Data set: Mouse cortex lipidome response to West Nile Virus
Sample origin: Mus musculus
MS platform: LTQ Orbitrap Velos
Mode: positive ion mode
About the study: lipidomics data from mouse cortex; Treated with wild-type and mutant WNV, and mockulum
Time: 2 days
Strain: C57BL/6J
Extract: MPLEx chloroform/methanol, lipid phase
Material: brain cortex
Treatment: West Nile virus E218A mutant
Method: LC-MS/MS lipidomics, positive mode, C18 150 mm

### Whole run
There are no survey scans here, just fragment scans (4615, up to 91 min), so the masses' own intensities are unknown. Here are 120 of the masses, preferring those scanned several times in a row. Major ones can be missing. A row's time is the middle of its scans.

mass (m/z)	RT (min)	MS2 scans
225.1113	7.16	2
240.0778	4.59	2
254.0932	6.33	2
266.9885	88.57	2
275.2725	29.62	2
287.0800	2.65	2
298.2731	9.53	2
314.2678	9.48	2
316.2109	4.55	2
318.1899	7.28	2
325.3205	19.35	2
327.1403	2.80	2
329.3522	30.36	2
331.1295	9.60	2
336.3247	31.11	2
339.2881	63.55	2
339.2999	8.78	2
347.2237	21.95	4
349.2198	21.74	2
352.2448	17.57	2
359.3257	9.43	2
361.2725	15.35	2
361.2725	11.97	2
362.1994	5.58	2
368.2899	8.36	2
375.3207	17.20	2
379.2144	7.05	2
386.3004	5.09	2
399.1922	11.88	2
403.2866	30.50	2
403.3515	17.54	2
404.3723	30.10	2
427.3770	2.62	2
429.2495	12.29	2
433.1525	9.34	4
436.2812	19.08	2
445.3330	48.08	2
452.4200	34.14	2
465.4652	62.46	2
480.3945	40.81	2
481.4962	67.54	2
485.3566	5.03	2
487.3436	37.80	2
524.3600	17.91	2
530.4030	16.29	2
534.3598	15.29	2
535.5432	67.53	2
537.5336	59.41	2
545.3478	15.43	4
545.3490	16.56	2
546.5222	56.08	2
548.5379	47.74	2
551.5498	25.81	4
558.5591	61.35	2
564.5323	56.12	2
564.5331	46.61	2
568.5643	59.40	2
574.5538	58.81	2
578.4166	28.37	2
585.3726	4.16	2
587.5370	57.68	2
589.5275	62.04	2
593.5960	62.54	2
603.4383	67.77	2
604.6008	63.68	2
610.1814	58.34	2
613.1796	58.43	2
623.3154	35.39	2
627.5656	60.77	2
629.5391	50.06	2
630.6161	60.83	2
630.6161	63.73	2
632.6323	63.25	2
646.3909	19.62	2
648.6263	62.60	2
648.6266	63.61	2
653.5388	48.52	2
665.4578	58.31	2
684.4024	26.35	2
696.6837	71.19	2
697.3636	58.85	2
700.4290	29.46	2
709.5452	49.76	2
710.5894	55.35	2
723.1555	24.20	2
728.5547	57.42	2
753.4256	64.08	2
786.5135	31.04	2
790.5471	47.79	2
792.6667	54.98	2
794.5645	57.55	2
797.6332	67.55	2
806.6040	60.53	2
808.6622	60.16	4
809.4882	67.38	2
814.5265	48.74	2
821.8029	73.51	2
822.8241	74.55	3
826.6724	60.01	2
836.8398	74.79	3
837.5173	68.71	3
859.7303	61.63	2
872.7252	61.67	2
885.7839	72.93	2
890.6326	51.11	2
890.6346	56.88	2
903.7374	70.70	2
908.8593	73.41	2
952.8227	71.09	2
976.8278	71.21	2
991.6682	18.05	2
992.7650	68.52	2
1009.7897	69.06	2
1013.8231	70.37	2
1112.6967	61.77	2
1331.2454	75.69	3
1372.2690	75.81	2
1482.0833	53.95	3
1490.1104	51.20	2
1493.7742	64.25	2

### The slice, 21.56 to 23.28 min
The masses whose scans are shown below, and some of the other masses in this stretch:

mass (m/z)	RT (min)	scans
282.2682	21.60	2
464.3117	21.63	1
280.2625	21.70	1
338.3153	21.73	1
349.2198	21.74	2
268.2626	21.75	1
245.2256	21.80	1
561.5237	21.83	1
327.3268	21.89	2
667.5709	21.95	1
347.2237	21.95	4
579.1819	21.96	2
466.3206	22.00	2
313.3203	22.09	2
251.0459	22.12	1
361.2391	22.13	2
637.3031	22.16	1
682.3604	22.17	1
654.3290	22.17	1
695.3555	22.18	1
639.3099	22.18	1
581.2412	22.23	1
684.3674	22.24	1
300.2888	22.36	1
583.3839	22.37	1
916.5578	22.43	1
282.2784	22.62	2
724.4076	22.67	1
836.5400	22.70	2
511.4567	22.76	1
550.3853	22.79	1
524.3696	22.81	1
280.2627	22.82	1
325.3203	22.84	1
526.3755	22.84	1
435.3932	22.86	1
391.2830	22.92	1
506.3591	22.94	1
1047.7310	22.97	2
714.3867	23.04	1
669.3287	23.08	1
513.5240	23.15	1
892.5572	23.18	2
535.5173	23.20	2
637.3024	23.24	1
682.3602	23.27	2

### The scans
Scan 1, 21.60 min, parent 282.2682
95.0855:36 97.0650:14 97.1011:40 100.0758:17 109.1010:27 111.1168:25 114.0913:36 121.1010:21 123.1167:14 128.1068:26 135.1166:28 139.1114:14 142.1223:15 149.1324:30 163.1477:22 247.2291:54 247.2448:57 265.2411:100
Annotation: Unassigned.

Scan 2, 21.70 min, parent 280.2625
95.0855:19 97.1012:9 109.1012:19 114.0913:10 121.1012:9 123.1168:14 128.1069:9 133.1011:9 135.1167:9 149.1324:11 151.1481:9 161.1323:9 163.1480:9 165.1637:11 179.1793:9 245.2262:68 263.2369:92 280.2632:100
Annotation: Probably FA 18:2 amide, C18H33NO, as [M+H]+.
Peak formulas, by exact mass:
  95.0855: C7H11+
  97.1012: C7H13+
  109.1012: C8H13+
  114.0913: C6H12NO+
  121.1012: C9H13+
  123.1168: C9H15+
  128.1069: C7H14NO+
  133.1011: C10H13+
  135.1167: C10H15+
  149.1324: C11H17+
  151.1481: C11H19+
  163.1480: C12H19+
  165.1637: C12H21+
  179.1793: C13H23+
  245.2262: C18H29+ (loss of H2O + NH3)
  263.2369: C18H31O+ (loss of NH3)
  280.2632: C18H34NO+ precursor

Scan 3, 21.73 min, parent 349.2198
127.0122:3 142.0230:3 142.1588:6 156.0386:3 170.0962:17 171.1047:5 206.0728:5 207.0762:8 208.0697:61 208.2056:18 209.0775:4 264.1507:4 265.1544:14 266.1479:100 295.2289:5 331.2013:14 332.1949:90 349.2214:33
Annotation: Candidate ion formulas, none certain: C16H30N4NaO3+ 0.23. Mass differences fit NH3 to 332.1949. By mass alone: 142.1588 C9H20N+.

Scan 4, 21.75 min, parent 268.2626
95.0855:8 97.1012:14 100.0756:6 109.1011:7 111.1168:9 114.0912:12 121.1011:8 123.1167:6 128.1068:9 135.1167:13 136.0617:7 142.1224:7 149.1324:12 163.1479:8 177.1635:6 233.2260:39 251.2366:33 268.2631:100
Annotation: A weak lead: FA 17:1 amide, C17H33NO, [M+H]+.
Peak formulas, by exact mass:
  95.0855: C7H11+
  97.1012: C7H13+
  100.0756: C5H10NO+
  109.1011: C8H13+
  111.1168: C8H15+
  114.0912: C6H12NO+
  121.1011: C9H13+
  123.1167: C9H15+
  128.1068: C7H14NO+
  135.1167: C10H15+
  142.1224: C8H16NO+
  233.2260: C17H29+ (loss of H2O + NH3)
  251.2366: C17H31O+ (loss of NH3)
  268.2631: C17H34NO+ precursor

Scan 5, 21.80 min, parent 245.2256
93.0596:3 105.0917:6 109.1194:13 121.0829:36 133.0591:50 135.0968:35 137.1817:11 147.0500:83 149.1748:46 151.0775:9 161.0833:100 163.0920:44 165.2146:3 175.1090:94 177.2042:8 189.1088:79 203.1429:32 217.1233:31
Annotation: Ion formula C18H29+; adduct and structure open. This scan alone may not settle the call. Some main peaks are unassigned, so the spectrum may be mixed.

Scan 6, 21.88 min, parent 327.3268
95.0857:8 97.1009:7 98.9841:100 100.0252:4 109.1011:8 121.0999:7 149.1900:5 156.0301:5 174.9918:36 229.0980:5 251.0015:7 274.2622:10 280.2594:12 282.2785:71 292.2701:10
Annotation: By mass alone: 109.1011 C8H13+, 97.1009 C7H13+, 95.0857 C7H11+.

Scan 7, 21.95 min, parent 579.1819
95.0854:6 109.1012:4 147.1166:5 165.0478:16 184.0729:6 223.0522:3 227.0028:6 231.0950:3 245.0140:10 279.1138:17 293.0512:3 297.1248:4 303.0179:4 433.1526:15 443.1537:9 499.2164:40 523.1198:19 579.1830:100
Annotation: Mass differences fit C4H8 to 523.1198, HPO3 to 499.2164. By mass alone: 147.1166 C11H15+, 109.1012 C8H13+, 95.0854 C7H11+.

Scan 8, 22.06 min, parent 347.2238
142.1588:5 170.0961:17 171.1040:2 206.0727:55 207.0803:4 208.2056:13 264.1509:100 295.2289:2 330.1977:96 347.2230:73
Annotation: Ion formula probably C21H32ClN2+.
Peak formulas, by exact mass:
  142.1588: C9H20N+
  170.0961: C12H12N+
  206.0727: C12H13ClN+
  208.2056: C14H26N+
  264.1509: C16H23ClN+ (loss of C5H9N)
  330.1977: C21H29ClN+ (loss of NH3)
  347.2230: C21H32ClN2+ precursor

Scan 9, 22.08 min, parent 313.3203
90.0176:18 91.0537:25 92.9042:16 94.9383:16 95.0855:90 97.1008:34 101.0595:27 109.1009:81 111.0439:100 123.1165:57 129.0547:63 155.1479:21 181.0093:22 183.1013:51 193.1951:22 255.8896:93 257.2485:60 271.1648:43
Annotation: By mass alone: 111.0439 C6H7O2+, 109.1009 C8H13+, 101.0595 C5H9O2+, 97.1008 C7H13+, 95.0855 C7H11+, 91.0537 C7H7+.

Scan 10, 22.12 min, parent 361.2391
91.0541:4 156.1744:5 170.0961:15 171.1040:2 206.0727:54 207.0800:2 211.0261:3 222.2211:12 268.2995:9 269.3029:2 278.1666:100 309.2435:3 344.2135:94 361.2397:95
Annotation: Candidate ion formulas, none certain: C22H34ClN2+ 0.46. Mass differences fit NH3 to 344.2135. By mass alone: 170.0961 C12H12N+, 156.1744 C10H22N+.

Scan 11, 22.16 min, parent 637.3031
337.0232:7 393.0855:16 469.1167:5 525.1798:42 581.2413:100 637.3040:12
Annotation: Candidate ion formulas, none certain: C27H50NaO15+ 0.40. Mass differences fit C4H8 to 581.2413.

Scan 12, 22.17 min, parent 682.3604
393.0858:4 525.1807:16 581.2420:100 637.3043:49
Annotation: Candidate ion formulas, none certain: C31H56NO15+ 0.47. Mass differences fit C2H7N to 637.3043.

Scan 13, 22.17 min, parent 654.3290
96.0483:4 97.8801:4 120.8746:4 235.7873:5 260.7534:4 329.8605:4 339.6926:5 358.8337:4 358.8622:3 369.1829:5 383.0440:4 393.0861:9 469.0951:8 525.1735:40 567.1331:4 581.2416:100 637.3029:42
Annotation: Ion formula probably C33H54NO8P2+. The call may need more than this one scan.
Peak formulas, by exact mass:
  369.1829: C19H30O5P+
  383.0440: C16H17O7P2+
  393.0861: C15H23O8P2+
  581.2416: C29H43O8P2+ (loss of C4H11N)
  637.3029: C33H51O8P2+ (loss of NH3)
Chance of each structure for C33H50O8P2 [M+NH4]+:
  CC(C)(C)c1ccc(OP2(=O)OCC3(CO2)COP(=O)(Oc2ccc(C(C)(C)C)cc2C(C)(C)C)OC3)c(C(C)(C)C)c1, p=0.30
  not listed, p=0.70

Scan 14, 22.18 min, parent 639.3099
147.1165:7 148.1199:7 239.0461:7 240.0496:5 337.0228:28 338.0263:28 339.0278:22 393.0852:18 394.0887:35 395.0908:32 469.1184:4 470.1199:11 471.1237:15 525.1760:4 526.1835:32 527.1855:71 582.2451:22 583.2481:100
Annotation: Mass differences fit C4H8 to 583.2481. By mass alone: 147.1165 C11H15+.

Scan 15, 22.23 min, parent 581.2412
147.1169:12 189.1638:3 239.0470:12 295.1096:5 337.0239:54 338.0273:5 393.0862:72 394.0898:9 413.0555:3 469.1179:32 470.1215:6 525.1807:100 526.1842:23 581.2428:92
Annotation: Mass differences fit C4H8 to 525.1807. By mass alone: 147.1169 C11H15+.

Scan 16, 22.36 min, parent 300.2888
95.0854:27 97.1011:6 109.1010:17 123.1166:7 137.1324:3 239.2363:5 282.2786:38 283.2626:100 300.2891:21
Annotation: [M+H]+ of C18H37NO2; probably Palmitoylethanolamide, CCCCCCCCCCCCCCCC(=O)NCCO or a near isomer. Class: Organonitrogen compounds.
Peak formulas, by exact mass:
  95.0854: C7H11+
  97.1011: C7H13+
  109.1010: C8H13+
  123.1166: C9H15+
  239.2363: C16H31O+ (loss of C2H7NO)
  282.2786: C18H36NO+ (loss of H2O)
  283.2626: C18H35O2+ (loss of NH3)
  300.2891: C18H38NO2+ precursor

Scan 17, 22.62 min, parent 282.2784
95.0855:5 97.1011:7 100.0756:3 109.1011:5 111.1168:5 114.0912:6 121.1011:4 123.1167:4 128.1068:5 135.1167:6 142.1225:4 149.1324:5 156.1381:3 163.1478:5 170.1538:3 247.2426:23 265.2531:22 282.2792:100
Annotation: A weak lead: FA 18:1 amide, C18H35NO, [M+H]+.
Peak formulas, by exact mass:
  95.0855: C7H11+
  97.1011: C7H13+
  100.0756: C5H10NO+
  109.1011: C8H13+
  111.1168: C8H15+
  114.0912: C6H12NO+
  121.1011: C9H13+
  123.1167: C9H15+
  128.1068: C7H14NO+
  135.1167: C10H15+
  142.1225: C8H16NO+
  149.1324: C11H17+
  156.1381: C9H18NO+
  170.1538: C10H20NO+
  247.2426: C18H31+ (loss of H2O + NH3)
  265.2531: C18H33O+ (loss of NH3)
  282.2792: C18H36NO+ precursor

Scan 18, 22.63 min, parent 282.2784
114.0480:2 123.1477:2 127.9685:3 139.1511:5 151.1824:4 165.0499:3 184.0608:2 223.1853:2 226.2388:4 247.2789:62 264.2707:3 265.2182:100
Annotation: Ion formula probably C18H36NO+. This scan alone may not settle the call. Some main peaks are unassigned, so the spectrum may be mixed.

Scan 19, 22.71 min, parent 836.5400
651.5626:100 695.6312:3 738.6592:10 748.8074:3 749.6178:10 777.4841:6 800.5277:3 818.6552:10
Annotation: Ion formula C46H79NO10P+; adduct and structure open. Class: Glycerophospholipids. This scan alone may not settle the call.

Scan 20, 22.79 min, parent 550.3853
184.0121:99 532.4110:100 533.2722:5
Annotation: Ion formula probably C28H57NO7P+.

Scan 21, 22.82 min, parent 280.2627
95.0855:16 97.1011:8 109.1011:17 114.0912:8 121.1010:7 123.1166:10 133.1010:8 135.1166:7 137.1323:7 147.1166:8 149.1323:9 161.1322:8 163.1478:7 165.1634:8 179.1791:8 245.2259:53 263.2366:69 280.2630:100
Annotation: Probably FA 18:2 amide, C18H33NO, as [M+H]+.
Peak formulas, by exact mass:
  95.0855: C7H11+
  97.1011: C7H13+
  109.1011: C8H13+
  114.0912: C6H12NO+
  121.1010: C9H13+
  123.1166: C9H15+
  133.1010: C10H13+
  135.1166: C10H15+
  137.1323: C10H17+
  147.1166: C11H15+
  149.1323: C11H17+
  163.1478: C12H19+
  165.1634: C12H21+
  179.1791: C13H23+
  245.2259: C18H29+ (loss of H2O + NH3)
  263.2366: C18H31O+ (loss of NH3)
  280.2630: C18H34NO+ precursor

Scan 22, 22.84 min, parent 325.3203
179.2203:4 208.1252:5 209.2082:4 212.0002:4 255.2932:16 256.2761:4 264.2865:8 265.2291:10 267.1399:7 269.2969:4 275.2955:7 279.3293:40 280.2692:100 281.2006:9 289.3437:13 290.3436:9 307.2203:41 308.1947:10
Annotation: Ion formula probably C20H41N2O+. This scan alone may not settle the call. Some main peaks are unassigned, so the spectrum may be mixed.

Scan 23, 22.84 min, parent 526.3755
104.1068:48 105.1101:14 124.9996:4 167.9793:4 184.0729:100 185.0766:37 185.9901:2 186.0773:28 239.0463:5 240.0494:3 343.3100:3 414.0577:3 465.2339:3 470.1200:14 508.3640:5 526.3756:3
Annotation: Ion formula C26H55NO7P+; adduct and structure open. Class: Glycerophospholipids. What was isolated is the M+2 isotope of that ion.

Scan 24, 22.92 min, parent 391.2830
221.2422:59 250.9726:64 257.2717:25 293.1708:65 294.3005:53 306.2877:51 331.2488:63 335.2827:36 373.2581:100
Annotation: Ion formula probably C24H39O4+. This scan alone may not settle the call.

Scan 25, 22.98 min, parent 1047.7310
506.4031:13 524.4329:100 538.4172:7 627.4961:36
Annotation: Ion formula probably C52H109N2O14P2+. Some main peaks are unassigned, so the spectrum may be mixed.

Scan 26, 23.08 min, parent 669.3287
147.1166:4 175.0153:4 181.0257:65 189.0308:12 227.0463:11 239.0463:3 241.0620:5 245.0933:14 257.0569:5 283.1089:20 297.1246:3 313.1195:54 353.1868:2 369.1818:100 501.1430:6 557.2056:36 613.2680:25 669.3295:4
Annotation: Candidate ion formulas, none certain: C41H46N2NaO5+ 0.13. Mass differences fit C4H8 to 613.2680.

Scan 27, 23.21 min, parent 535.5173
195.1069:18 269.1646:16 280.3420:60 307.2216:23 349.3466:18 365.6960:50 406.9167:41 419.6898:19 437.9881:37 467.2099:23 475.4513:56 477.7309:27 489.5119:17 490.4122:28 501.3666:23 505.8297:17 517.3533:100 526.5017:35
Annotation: Ion formula C34H67N2O2+; adduct and structure open. This scan alone may not settle the call.

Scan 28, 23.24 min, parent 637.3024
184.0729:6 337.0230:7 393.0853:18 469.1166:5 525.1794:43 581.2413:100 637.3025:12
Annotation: Candidate ion formulas, none certain: C27H50NaO15+ 0.71. If right, neutral C27H50O15, [M+Na]+. Under C27H50NaO15+: assigned ions: 581.2413 C23H42NaO15+, 525.1794 C19H34NaO15+, 469.1166 C15H26NaO15+, 393.0853 C11H21O15+. Mass differences fit C4H8 to 581.2413.

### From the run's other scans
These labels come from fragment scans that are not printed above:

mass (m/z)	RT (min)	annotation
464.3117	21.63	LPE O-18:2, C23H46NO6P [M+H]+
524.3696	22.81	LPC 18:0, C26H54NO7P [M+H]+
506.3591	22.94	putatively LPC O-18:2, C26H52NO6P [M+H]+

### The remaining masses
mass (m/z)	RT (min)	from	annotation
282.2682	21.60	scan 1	not assigned
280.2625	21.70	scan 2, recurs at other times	likely FA 18:2 amide, C18H33NO [M+H]+ (perhaps background, or a peak's tail)
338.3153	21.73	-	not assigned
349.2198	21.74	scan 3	not assigned
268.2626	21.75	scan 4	tentatively FA 17:1 amide, C17H33NO [M+H]+, usually a lab contaminant
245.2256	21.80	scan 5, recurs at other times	probably C18H29+ (the spectrum may be mixed) (perhaps background, or a peak's tail)
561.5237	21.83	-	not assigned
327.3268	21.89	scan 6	not assigned
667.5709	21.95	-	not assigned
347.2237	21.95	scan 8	tentatively C21H32ClN2+
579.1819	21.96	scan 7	not assigned
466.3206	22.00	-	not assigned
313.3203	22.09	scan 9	not assigned
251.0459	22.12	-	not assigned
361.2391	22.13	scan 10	not assigned
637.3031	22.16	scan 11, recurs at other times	not assigned (perhaps background, or a peak's tail)
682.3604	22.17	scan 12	not assigned
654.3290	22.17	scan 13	tentatively C33H54NO8P2+
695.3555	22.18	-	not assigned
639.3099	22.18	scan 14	not assigned
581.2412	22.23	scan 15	not assigned
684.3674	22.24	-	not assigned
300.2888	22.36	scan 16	likely Palmitoylethanolamide or an isomer, C18H37NO2 [M+H]+
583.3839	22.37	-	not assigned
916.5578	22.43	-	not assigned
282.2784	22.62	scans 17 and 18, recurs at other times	tentatively FA 18:1 amide, C18H35NO [M+H]+, usually a lab contaminant (perhaps background, or a peak's tail)
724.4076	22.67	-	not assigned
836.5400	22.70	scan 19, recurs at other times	probably C46H79NO10P+ (perhaps background, or a peak's tail)
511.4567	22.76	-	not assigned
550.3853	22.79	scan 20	tentatively C28H57NO7P+
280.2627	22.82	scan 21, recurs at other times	likely FA 18:2 amide, C18H33NO [M+H]+ (perhaps background, or a peak's tail)
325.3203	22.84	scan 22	tentatively C20H41N2O+ (the spectrum may be mixed)
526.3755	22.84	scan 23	perhaps an isotope peak of C26H55NO7P+
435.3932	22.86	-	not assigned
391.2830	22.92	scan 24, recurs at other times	tentatively C24H39O4+ (perhaps background, or a peak's tail)
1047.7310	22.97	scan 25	tentatively C52H109N2O14P2+ (the spectrum may be mixed)
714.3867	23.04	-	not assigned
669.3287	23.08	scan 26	not assigned
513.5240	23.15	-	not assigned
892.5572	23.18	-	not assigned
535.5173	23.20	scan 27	probably C34H67N2O2+
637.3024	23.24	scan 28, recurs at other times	not assigned (perhaps background, or a peak's tail)
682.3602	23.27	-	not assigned